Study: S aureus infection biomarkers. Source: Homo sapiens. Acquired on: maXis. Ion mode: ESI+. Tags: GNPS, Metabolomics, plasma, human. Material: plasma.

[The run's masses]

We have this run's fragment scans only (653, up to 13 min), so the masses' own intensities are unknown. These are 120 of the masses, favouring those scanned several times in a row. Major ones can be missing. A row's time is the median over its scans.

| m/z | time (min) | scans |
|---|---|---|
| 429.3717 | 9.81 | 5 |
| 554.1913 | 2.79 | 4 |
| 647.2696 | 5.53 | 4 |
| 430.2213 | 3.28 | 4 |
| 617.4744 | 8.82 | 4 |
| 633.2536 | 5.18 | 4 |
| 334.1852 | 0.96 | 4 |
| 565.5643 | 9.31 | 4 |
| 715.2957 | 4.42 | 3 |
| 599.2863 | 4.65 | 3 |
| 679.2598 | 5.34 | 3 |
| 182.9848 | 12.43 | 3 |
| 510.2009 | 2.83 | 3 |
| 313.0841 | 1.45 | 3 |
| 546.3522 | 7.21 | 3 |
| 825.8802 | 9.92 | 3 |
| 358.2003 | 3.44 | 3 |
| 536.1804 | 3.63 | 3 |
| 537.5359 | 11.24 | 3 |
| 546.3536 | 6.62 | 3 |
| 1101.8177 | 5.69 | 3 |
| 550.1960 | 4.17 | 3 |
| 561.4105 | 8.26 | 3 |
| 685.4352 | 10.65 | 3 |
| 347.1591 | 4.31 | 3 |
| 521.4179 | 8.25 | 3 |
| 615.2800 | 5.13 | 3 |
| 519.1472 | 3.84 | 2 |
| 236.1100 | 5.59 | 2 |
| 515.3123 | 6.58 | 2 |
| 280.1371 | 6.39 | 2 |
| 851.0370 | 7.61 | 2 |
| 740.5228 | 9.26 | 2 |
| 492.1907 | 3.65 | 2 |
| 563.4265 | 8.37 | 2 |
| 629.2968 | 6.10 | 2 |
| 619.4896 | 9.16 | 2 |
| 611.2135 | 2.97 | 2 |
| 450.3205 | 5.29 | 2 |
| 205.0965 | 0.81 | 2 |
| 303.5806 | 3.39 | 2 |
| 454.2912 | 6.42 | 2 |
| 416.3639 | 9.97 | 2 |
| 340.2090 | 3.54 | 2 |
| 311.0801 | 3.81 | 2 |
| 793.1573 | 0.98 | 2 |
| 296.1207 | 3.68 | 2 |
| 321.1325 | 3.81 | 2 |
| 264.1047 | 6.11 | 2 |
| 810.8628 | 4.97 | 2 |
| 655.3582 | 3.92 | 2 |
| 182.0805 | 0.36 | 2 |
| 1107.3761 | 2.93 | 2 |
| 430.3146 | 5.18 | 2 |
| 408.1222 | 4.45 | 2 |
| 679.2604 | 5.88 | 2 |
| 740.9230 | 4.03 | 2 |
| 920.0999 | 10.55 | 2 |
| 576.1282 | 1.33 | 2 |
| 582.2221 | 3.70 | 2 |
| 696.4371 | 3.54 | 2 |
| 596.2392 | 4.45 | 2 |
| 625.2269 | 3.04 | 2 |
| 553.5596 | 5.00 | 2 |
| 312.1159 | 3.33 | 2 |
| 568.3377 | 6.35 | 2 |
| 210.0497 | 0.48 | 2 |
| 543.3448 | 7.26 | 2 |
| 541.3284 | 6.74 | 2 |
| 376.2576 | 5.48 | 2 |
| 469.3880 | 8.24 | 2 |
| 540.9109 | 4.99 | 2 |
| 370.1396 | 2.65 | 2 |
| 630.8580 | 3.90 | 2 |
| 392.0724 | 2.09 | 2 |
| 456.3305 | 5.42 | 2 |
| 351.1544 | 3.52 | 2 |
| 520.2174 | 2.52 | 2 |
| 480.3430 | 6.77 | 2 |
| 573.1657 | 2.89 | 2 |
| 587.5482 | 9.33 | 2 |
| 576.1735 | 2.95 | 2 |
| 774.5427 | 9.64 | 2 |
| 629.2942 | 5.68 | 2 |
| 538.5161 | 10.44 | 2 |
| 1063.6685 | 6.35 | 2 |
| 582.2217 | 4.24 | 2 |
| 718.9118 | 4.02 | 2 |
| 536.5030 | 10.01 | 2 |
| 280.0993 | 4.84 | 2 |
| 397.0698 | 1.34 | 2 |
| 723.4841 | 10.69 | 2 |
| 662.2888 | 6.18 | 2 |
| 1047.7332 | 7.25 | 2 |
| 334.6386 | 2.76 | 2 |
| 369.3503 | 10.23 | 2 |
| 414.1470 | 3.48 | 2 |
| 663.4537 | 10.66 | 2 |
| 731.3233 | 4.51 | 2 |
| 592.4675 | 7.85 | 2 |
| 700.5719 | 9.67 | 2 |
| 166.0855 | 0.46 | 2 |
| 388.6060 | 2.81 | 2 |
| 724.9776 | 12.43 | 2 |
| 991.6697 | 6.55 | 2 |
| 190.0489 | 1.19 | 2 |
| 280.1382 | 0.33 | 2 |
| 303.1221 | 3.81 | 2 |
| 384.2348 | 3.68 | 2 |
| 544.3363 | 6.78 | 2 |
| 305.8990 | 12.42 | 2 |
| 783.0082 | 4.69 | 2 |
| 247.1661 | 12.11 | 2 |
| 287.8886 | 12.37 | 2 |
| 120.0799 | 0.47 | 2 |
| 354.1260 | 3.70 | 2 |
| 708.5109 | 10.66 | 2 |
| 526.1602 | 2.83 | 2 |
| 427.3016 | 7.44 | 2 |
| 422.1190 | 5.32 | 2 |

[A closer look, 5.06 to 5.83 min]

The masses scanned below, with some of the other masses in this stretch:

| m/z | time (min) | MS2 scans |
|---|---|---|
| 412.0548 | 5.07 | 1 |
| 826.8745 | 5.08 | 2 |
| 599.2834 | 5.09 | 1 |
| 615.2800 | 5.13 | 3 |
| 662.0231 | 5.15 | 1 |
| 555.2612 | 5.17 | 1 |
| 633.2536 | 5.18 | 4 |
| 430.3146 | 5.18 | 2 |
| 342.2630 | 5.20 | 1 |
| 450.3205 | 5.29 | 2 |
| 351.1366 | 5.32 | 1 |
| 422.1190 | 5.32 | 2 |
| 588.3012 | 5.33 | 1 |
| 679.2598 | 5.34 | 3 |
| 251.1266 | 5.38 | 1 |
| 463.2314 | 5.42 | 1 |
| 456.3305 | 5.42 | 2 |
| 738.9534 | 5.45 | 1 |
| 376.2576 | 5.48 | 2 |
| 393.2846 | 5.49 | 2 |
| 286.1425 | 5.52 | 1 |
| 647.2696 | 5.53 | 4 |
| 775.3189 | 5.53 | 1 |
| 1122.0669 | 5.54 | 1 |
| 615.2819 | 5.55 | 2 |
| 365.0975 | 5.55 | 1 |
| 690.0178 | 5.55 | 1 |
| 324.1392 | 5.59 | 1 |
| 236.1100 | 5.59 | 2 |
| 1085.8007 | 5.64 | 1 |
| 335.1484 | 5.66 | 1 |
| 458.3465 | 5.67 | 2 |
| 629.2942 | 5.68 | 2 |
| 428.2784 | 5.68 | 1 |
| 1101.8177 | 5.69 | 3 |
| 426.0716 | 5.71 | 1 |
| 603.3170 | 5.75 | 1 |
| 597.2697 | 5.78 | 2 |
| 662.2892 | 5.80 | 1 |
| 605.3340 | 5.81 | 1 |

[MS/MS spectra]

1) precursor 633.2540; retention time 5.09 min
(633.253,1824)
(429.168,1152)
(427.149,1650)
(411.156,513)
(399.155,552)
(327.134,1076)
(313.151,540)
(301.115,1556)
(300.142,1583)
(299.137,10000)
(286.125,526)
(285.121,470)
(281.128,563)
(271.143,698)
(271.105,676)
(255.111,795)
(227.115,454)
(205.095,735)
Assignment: Tentative composition C33H37N4O9+. Estimated probability 0.66.
Annotated peaks:
m/z 633.253 C33H37N4O9+ (precursor)
m/z 429.168 C27H25O5+
m/z 427.149 C22H23N2O7+
m/z 411.156 C27H23O4+
m/z 327.134 C18H19N2O4+
m/z 301.115 C16H17N2O4+
m/z 299.137 C17H19N2O3+
m/z 285.121 C16H17N2O3+
m/z 281.128 C17H17N2O2+
m/z 271.143 C16H19N2O2+
m/z 271.105 C15H15N2O3+
m/z 255.111 C15H15N2O2+

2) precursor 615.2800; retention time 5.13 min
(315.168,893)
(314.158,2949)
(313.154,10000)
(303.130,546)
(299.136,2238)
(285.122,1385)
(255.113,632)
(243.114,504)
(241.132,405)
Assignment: Tentative composition C34H39N4O7+. Estimated probability 0.61.
Annotated peaks:
m/z 315.168 C18H23N2O3+
m/z 313.154 C18H21N2O3+
m/z 299.136 C17H19N2O3+
m/z 285.122 C16H17N2O3+
m/z 255.113 C15H15N2O2+
m/z 241.132 C15H17N2O+

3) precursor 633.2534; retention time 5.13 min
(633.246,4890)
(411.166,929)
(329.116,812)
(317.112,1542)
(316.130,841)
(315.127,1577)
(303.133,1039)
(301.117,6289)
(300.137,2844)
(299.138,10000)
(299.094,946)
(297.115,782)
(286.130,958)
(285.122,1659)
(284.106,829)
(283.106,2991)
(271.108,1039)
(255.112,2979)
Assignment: Tentative composition C33H37N4O9+. The call may need more than this one scan. Estimated probability 0.57.
Annotated peaks:
m/z 633.246 C33H37N4O9+ (precursor)
m/z 329.116 C22H17O3+
m/z 317.112 C16H17N2O5+
m/z 315.127 C12H19N4O6+
m/z 303.133 C16H19N2O4+
m/z 301.117 C16H17N2O4+
m/z 300.137 C21H18NO+
m/z 299.138 C17H19N2O3+
m/z 285.122 C16H17N2O3+
m/z 283.106 C16H15N2O3+
m/z 271.108 C15H15N2O3+
m/z 255.112 C15H15N2O2+

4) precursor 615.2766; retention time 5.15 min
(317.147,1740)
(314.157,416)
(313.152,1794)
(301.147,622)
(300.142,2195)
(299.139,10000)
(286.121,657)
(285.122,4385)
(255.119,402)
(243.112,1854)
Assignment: Tentative composition C34H39N4O7+. Estimated probability 0.62.
Annotated peaks:
m/z 317.147 C17H21N2O4+
m/z 313.152 C18H21N2O3+
m/z 299.139 C17H19N2O3+
m/z 286.121 C20H16NO+
m/z 285.122 C16H17N2O3+
m/z 255.119 C8H19N2O7+
m/z 243.112 C14H15N2O2+

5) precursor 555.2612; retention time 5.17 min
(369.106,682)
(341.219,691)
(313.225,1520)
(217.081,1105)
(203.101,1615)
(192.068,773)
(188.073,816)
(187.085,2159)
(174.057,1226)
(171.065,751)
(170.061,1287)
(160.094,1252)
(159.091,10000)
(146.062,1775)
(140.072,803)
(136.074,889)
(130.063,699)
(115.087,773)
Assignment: By mass alone: 159.091 C10H11N2+, 115.087 C5H11N2O+.

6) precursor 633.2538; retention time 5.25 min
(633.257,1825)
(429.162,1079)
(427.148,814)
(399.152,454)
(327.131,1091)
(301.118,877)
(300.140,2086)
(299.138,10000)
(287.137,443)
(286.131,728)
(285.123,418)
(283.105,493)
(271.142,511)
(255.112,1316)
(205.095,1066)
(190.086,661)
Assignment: Tentative composition C33H37N4O9+. Estimated probability 0.66.
Annotated peaks:
m/z 633.257 C33H37N4O9+ (precursor)
m/z 427.148 C22H23N2O7+
m/z 327.131 C18H19N2O4+
m/z 301.118 C16H17N2O4+
m/z 299.138 C17H19N2O3+
m/z 287.137 C16H19N2O3+
m/z 285.123 C16H17N2O3+
m/z 283.105 C16H15N2O3+
m/z 271.142 C16H19N2O2+
m/z 255.112 C15H15N2O2+
m/z 205.095 C11H13N2O2+
m/z 190.086 C11H12NO2+

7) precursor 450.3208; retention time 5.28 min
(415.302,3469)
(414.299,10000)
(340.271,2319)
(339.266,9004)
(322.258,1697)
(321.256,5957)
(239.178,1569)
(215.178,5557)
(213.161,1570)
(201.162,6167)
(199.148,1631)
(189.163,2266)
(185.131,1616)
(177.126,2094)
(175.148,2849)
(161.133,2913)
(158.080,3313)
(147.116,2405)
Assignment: Likely Glycoursodeoxycholic acid, CC(CCC(=O)NCC(=O)O)C1CCC2C3C(O)CC4CC(O)CCC4(C)C3CCC12C (C26H43NO5, [M+H]+). Estimated probability 0.83. Likely class: Steroids and steroid derivatives.
Annotated peaks:
m/z 414.299 C26H40NO3+
m/z 339.266 C24H35O+
m/z 321.256 C24H33+
m/z 239.178 C18H23+
m/z 215.178 C16H23+
m/z 201.162 C15H21+
m/z 199.148 C15H19+
m/z 189.163 C14H21+
m/z 185.131 C14H17+
m/z 177.126 C12H17O+
m/z 175.148 C13H19+
m/z 158.080 C7H12NO3+ (piece *C(C)CCC(=O)NCC(=O)O)
m/z 147.116 C11H15+
Candidates for C26H43NO5 [M+H]+, with the chance of each:
Glycoursodeoxycholic acid, CC(CCC(=O)NCC(=O)O)C1CCC2C3C(O)CC4CC(O)CCC4(C)C3CCC12C: 0.83
glycodeoxycholic acid, CC(CCC(=O)NCC(=O)O)C1CCC2C3CCC4CC(O)CCC4(C)C3CC(O)C12C: 0.03
something else: 0.14

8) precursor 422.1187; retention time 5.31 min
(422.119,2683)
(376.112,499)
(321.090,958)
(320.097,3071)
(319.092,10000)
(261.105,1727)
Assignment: Formula candidates: C19H24N3O4S2+ 0.74. Top candidate: [M+H]+ of C19H23N3O4S2. Under C19H24N3O4S2+: assigned ions: 376.112 C18H22N3O2S2+, 321.090 C15H17N2O4S+, 319.092 C16H19N2OS2+, 261.105 C14H17N2OS+.

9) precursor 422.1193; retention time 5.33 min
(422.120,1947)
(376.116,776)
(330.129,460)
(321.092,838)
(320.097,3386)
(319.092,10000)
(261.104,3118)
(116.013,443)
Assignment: Formula candidates: C19H24N3O4S2+ 0.70. Top candidate: [M+H]+ of C19H23N3O4S2. Under C19H24N3O4S2+: fragments: 376.116 C18H22N3O2S2+, 319.092 C16H19N2OS2+, 261.104 C14H17N2OS+.

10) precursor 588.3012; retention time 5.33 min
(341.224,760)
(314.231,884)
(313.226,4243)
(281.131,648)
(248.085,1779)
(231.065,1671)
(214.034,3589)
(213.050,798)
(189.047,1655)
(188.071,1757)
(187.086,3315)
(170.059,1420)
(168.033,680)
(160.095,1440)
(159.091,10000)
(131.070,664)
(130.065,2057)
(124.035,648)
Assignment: Tentative composition C29H42N5O8+. Estimated probability 0.52.
Annotated peaks:
m/z 341.224 C26H29+
m/z 313.226 C20H29N2O+
m/z 281.131 C22H17+
m/z 213.050 C8H9N2O5+
m/z 187.086 C11H11N2O+
m/z 170.059 C11H8NO+
m/z 159.091 C10H11N2+
m/z 130.065 C9H8N+
Candidates for C29H41N5O8 [M+H]+, with the chance of each:
CCC(C)C(NC(=O)C(CC(=O)O)NC(C)=O)C(=O)NC(C(=O)NC(Cc1c[nH]c2ccccc12)C(=O)O)C(C)CC: 0.07
CCCCCCCCCC(=O)NC(Cc1c[nH]c2ccccc12)C(=O)NC(CC(N)=O)C(=O)NC(CC(=O)O)C(=O)O: 0.06
CCCCCCCCCC(=O)NC(Cc1c[nH]c2ccccc12)C(=O)NC(CC(=O)O)C(=O)NC(CC(=O)O)C(N)=O: 0.04
something else: 0.83

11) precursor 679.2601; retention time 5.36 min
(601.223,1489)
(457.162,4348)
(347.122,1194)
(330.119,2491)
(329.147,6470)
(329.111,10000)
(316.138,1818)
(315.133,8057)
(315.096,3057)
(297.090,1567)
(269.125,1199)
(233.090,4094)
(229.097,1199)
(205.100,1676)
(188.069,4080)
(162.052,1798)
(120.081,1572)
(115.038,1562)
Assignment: By mass alone: 120.081 C8H10N+, 115.038 C5H7O3+.

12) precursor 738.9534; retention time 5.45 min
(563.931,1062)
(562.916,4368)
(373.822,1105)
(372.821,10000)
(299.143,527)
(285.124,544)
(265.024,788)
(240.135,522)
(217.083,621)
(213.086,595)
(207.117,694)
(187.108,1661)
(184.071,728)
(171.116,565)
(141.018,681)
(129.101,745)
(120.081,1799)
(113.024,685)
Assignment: By mass alone: 171.116 C13H15+, 141.018 C6H5O4+, 120.081 C8H10N+.

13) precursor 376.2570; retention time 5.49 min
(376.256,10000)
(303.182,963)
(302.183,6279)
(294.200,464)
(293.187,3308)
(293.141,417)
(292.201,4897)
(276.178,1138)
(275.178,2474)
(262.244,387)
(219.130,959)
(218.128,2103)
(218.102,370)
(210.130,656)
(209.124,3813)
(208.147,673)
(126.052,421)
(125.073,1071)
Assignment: Tentative composition C21H34N3O3+. A better scan would help confirm this.

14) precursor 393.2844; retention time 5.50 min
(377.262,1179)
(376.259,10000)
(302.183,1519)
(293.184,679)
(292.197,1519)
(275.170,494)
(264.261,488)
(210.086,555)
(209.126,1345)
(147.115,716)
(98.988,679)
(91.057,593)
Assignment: [M+NH4]+ of C21H33N3O3; best candidate, uncertain: CC(C)(C)C(=O)Nc1cc(NC(=O)C(C)(C)C)cc(NC(=O)C(C)(C)C)c1. Estimated probability 0.65.
Annotated peaks:
m/z 376.259 C21H34N3O3+
m/z 293.184 C16H25N2O3+
m/z 210.086 C9H12N3O3+
m/z 209.126 C11H17N2O2+
Candidates for C21H33N3O3 [M+NH4]+, with the chance of each:
CC(C)(C)C(=O)Nc1cc(NC(=O)C(C)(C)C)cc(NC(=O)C(C)(C)C)c1: 0.65
N-[3,5-bis(2-methylbutanoylamino)phenyl]-2-methylbutanamide, CCC(C)C(=O)Nc1cc(NC(=O)C(C)CC)cc(NC(=O)C(C)CC)c1: 0.05
something else: 0.30

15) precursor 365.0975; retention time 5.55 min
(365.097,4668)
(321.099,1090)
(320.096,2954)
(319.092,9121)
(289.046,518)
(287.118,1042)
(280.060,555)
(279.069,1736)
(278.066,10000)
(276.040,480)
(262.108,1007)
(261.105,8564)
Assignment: Tentative composition C17H21N2O3S2+. Estimated probability 0.70.
Annotated peaks:
m/z 365.097 C17H21N2O3S2+ (precursor)
m/z 319.092 C16H19N2OS2+
m/z 289.046 C14H13N2OS2+
m/z 278.066 C14H16NOS2+
m/z 261.105 C14H17N2OS+

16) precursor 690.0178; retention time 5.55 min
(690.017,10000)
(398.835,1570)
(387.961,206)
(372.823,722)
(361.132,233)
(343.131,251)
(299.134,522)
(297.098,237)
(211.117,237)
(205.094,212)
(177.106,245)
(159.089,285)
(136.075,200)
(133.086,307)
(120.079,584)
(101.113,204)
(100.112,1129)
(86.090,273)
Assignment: By mass alone: 133.086 C6H13O3+, 100.112 C6H14N+.

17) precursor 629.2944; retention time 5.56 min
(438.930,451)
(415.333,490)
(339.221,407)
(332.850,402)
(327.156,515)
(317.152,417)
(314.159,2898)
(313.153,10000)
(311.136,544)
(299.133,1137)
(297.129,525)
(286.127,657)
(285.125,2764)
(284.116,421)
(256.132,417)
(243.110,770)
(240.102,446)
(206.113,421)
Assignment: Tentative composition C35H41N4O7+. Estimated probability 0.69. Likely class: Tetrapyrroles and derivatives.
Annotated peaks:
m/z 317.152 C22H21O2+
m/z 313.153 C18H21N2O3+
m/z 311.136 C18H19N2O3+
m/z 299.133 C12H19N4O5+
m/z 285.125 C21H17O+
m/z 284.116 C19H14N3+
m/z 256.132 C16H18NO2+
m/z 240.102 C15H14NO2+
m/z 206.113 C7H16N3O4+

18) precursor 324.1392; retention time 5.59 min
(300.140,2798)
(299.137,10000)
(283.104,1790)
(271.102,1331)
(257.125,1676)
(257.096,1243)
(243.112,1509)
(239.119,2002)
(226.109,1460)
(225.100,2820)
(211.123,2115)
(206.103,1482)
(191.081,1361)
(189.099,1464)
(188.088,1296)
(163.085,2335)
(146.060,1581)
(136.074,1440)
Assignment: Likely calcium adduct ion: CaC16H27NOCl+. Estimated probability 0.65.

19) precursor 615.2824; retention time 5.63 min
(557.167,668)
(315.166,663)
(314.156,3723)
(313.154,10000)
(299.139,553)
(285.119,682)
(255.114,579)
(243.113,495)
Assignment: Tentative composition C34H39N4O7+. Estimated probability 0.61.
Annotated peaks:
m/z 315.166 C13H23N4O5+
m/z 313.154 C18H21N2O3+
m/z 299.139 C17H19N2O3+
m/z 285.119 C11H17N4O5+
m/z 243.113 C14H15N2O2+

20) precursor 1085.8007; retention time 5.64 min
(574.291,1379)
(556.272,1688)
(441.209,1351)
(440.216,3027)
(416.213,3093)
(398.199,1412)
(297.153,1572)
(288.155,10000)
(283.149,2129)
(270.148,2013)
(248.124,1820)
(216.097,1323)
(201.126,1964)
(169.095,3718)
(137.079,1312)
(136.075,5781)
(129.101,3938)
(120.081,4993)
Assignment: By mass alone: 120.081 C8H10N+.

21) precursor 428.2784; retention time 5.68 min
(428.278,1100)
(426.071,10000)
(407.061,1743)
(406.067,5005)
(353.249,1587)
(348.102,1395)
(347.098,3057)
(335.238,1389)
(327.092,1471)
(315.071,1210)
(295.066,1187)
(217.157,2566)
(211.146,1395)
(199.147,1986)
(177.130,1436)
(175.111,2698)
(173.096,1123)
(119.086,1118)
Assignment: Composition C26H38NO4+; not identified further. A better scan would help confirm this. Much of the strong signal is not assigned to this ion.

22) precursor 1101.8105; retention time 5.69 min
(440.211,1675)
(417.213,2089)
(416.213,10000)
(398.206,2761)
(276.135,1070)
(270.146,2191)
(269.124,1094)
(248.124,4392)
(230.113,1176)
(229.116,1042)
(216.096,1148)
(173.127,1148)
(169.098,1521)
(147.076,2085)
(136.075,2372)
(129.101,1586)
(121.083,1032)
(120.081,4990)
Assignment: By mass alone: 120.081 C8H10N+.

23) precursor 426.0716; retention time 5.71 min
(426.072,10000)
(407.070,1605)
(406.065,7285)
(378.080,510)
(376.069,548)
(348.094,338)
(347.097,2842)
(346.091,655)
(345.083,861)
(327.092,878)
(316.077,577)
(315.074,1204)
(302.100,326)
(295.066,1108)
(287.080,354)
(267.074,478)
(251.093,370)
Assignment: [M+H]+ of C18H14F3N3O4S; best candidate, uncertain: COC(=O)c1ccc(-c2cc(C(F)(F)F)nn2-c2ccc(S(N)(=O)=O)cc2)cc1. Estimated probability 0.54. Likely class: Azoles.
Annotated peaks:
m/z 426.072 C18H15F3N3O4S+ (precursor)
m/z 406.065 C18H14F2N3O4S+
m/z 348.094 C17H13F3N3O2+
m/z 347.097 C18H14F3N2O2+
Candidates for C18H14F3N3O4S [M+H]+, with the chance of each:
COC(=O)c1ccc(-c2cc(C(F)(F)F)nn2-c2ccc(S(N)(=O)=O)cc2)cc1: 0.54
something else: 0.46

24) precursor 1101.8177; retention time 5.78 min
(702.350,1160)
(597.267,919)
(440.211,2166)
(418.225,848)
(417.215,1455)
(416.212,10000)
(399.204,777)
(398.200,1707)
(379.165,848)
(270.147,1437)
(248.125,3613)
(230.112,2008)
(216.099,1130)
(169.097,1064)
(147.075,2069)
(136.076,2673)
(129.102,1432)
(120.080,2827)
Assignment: By mass alone: 147.075 C5H11N2O3+, 136.076 C8H10NO+, 120.080 C8H10N+.

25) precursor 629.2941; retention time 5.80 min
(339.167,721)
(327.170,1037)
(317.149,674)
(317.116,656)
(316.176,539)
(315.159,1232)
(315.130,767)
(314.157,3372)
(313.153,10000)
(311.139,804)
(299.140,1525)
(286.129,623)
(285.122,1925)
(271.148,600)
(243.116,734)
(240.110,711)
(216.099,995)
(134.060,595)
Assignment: Tentative composition C35H41N4O7+. Estimated probability 0.69.
Annotated peaks:
m/z 327.170 C19H23N2O3+
m/z 317.149 C17H21N2O4+
m/z 317.116 C21H17O3+
m/z 313.153 C18H21N2O3+
m/z 311.139 C18H19N2O3+
m/z 285.122 C16H17N2O3+
m/z 243.116 C19H15+
m/z 134.060 C8H8NO+

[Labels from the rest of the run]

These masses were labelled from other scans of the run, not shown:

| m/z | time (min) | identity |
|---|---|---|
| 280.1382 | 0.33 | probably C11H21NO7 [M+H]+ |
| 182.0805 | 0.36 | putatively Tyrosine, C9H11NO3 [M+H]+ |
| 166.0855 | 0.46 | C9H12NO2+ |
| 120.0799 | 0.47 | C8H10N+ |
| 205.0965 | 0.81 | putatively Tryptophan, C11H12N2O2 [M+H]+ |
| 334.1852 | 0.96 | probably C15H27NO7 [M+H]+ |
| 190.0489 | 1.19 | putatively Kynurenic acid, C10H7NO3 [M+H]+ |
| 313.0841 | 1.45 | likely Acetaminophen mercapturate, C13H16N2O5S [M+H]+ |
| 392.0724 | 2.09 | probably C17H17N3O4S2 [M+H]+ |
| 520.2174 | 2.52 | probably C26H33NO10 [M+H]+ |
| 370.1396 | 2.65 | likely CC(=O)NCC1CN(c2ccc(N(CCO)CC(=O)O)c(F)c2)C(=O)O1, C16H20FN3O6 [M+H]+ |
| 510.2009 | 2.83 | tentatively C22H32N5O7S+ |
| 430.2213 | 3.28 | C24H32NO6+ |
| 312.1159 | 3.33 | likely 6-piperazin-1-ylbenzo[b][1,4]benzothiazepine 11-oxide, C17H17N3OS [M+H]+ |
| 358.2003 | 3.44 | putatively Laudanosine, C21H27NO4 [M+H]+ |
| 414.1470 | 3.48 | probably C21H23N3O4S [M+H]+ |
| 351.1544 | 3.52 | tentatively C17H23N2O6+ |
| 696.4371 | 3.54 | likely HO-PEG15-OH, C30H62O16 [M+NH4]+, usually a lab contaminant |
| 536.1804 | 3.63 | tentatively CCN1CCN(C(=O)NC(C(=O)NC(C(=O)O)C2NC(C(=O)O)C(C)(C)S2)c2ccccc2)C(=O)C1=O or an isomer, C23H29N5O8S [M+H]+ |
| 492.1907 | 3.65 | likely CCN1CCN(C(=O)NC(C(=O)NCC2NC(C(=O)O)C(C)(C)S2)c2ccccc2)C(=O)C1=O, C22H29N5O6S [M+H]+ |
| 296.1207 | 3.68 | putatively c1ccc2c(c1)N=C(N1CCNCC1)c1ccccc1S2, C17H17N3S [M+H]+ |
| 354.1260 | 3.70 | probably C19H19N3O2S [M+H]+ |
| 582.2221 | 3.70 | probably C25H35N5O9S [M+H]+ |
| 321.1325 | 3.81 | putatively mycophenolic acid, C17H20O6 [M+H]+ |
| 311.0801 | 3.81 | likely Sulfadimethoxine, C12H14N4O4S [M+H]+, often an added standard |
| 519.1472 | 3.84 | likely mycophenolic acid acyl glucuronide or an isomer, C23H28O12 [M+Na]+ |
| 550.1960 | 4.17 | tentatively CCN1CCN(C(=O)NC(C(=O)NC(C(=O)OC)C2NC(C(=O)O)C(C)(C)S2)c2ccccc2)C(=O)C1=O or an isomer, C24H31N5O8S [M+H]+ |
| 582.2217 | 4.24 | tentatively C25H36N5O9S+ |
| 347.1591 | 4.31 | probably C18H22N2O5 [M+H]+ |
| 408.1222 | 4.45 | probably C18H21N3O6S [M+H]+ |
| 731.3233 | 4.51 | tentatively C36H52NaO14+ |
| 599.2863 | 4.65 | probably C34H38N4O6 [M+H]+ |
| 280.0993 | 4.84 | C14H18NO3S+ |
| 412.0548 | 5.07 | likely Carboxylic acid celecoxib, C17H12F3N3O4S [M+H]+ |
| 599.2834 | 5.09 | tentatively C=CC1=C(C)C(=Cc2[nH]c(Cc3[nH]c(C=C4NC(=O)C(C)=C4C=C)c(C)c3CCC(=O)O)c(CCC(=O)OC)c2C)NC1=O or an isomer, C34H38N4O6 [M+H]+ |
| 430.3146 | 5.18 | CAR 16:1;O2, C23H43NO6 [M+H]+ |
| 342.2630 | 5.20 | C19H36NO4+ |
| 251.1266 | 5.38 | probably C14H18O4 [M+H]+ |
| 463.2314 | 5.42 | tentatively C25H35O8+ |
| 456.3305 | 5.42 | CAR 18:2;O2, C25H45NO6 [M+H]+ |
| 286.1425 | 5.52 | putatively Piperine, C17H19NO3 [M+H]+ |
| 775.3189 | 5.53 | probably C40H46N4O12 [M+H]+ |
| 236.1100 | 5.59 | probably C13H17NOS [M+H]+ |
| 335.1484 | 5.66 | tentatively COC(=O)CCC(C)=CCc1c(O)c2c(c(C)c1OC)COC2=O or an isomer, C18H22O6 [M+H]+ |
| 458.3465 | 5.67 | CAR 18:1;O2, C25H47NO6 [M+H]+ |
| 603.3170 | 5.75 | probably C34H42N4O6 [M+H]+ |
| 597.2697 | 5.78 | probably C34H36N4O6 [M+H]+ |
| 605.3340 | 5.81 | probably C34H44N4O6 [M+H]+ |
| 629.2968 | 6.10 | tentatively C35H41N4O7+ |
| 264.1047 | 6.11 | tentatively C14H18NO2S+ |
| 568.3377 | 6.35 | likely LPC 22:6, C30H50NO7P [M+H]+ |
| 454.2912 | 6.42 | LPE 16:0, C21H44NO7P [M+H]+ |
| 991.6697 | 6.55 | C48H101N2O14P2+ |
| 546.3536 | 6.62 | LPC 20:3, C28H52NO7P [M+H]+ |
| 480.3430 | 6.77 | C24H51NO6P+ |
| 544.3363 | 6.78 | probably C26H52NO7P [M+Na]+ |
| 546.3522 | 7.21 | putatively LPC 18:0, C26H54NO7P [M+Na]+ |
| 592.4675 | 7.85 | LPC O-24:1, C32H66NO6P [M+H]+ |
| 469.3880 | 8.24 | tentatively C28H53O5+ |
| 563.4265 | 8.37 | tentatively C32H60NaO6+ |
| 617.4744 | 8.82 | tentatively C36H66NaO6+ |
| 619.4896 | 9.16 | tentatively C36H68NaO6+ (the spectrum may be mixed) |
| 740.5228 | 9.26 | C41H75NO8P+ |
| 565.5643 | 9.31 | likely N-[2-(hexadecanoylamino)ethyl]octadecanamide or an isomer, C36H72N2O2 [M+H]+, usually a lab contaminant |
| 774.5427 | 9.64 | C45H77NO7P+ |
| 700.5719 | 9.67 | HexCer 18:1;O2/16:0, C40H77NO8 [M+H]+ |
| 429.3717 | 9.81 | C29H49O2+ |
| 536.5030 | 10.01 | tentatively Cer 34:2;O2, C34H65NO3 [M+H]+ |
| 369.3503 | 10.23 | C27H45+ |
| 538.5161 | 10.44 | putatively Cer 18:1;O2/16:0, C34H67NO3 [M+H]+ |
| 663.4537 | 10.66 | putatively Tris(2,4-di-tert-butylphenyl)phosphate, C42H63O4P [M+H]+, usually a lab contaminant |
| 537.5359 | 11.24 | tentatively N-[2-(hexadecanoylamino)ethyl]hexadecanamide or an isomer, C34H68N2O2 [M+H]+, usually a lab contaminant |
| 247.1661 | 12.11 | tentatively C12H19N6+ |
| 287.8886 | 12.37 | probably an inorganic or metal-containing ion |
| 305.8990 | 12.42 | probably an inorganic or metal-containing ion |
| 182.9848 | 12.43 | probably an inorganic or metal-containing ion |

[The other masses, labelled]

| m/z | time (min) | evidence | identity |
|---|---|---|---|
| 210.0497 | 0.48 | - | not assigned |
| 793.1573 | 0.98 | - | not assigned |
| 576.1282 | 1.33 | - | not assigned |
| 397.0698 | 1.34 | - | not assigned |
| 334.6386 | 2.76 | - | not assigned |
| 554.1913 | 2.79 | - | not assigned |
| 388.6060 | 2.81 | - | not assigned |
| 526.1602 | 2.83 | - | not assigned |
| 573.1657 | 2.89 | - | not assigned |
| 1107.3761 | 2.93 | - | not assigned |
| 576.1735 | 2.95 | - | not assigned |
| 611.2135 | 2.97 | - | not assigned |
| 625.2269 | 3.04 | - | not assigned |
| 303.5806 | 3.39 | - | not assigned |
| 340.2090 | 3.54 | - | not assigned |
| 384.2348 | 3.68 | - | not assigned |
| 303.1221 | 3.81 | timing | probably [M+H-H2O]+ of the molecule that gives 321.1325 (putatively mycophenolic acid) |
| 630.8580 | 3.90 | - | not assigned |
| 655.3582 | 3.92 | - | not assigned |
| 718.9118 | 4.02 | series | probably an ethoxylated polymer, in a series 44.026 Da apart in neutral mass |
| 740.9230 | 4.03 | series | probably an ethoxylated polymer, in a series 44.026 Da apart in neutral mass |
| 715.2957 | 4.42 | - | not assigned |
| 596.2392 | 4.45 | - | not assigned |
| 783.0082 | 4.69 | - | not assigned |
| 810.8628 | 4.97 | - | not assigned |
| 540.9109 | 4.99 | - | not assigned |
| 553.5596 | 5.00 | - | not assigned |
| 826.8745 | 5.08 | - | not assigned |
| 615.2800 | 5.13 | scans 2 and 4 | tentatively C34H39N4O7+ |
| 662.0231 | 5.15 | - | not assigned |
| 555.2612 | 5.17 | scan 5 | not assigned |
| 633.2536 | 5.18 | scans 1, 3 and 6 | tentatively C33H37N4O9+ |
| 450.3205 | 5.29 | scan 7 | likely Glycoursodeoxycholic acid, C26H43NO5 [M+H]+ |
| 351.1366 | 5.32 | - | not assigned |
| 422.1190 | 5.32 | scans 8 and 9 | not assigned |
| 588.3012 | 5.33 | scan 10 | tentatively C29H42N5O8+ |
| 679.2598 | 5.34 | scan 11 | not assigned |
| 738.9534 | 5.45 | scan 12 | not assigned |
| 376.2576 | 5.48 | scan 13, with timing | probably [M+H]+ of the molecule that gives 393.2846 (C21H33N3O3), usually a lab contaminant |
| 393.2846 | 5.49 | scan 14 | tentatively CC(C)(C)C(=O)Nc1cc(NC(=O)C(C)(C)C)cc(NC(=O)C(C)(C)C)c1, C21H33N3O3 [M+NH4]+, usually a lab contaminant |
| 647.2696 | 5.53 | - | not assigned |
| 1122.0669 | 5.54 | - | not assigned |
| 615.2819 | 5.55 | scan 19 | tentatively C34H39N4O7+ |
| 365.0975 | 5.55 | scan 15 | tentatively C17H21N2O3S2+ |
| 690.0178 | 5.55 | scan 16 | not assigned |
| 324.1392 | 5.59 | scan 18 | probably a calcium adduct ion |
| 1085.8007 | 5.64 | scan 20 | not assigned |
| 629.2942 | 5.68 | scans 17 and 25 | tentatively C35H41N4O7+ |
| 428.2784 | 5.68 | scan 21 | probably C26H38NO4+ (the spectrum may be mixed) |
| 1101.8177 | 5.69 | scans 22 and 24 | not assigned |
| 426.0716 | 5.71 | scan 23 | tentatively COC(=O)c1ccc(-c2cc(C(F)(F)F)nn2-c2ccc(S(N)(=O)=O)cc2)cc1, C18H14F3N3O4S [M+H]+ |
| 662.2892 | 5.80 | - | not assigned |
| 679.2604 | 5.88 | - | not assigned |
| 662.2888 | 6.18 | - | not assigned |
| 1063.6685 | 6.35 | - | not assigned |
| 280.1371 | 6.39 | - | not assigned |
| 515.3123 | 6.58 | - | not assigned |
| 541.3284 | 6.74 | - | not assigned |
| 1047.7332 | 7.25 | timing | probably [2M+H]+ of the molecule that gives 546.3522 (putatively LPC 18:0) |
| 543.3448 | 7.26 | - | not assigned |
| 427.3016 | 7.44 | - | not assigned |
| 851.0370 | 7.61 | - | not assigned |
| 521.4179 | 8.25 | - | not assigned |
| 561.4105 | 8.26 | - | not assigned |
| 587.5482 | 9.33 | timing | probably [M+Na]+ of the molecule that gives 565.5643 (likely N-[2-(hexadecanoylamino)ethyl]octadecanamide or an isomer), usually a lab contaminant |
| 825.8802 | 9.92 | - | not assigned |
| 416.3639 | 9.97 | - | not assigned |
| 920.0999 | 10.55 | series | probably an ethoxylated polymer, in a series 44.026 Da apart in neutral mass |
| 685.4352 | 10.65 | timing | probably [M+Na]+ of the molecule that gives 663.4537 (putatively Tris(2,4-di-tert-butylphenyl)phosphate), usually a lab contaminant |
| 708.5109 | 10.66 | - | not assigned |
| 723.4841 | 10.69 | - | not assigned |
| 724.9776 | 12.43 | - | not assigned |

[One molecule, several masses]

- At 3.81 min, 2 masses probably come from one molecule, putatively mycophenolic acid (C17H20O6): 321.1325 [M+H]+ and 303.1221 [M+H-H2O]+.
- At 5.49 min, 2 masses probably come from one molecule, tentatively CC(C)(C)C(=O)Nc1cc(NC(=O)C(C)(C)C)cc(NC(=O)C(C)(C)C)c1 (C21H33N3O3), usually a lab contaminant: 393.2846 [M+NH4]+ and 376.2576 [M+H]+.
- At 7.21 min, 2 masses probably come from one molecule, putatively LPC 18:0 (C26H54NO7P): 546.3522 [M+Na]+ and 1047.7332 [2M+H]+.
- At 9.31 min, 2 masses probably come from one molecule, likely N-[2-(hexadecanoylamino)ethyl]octadecanamide or an isomer (C36H72N2O2), usually a lab contaminant: 565.5643 [M+H]+ and 587.5482 [M+Na]+.
- At 10.66 min, 2 masses probably come from one molecule, putatively Tris(2,4-di-tert-butylphenyl)phosphate (C42H63O4P), usually a lab contaminant: 663.4537 [M+H]+ and 685.4352 [M+Na]+.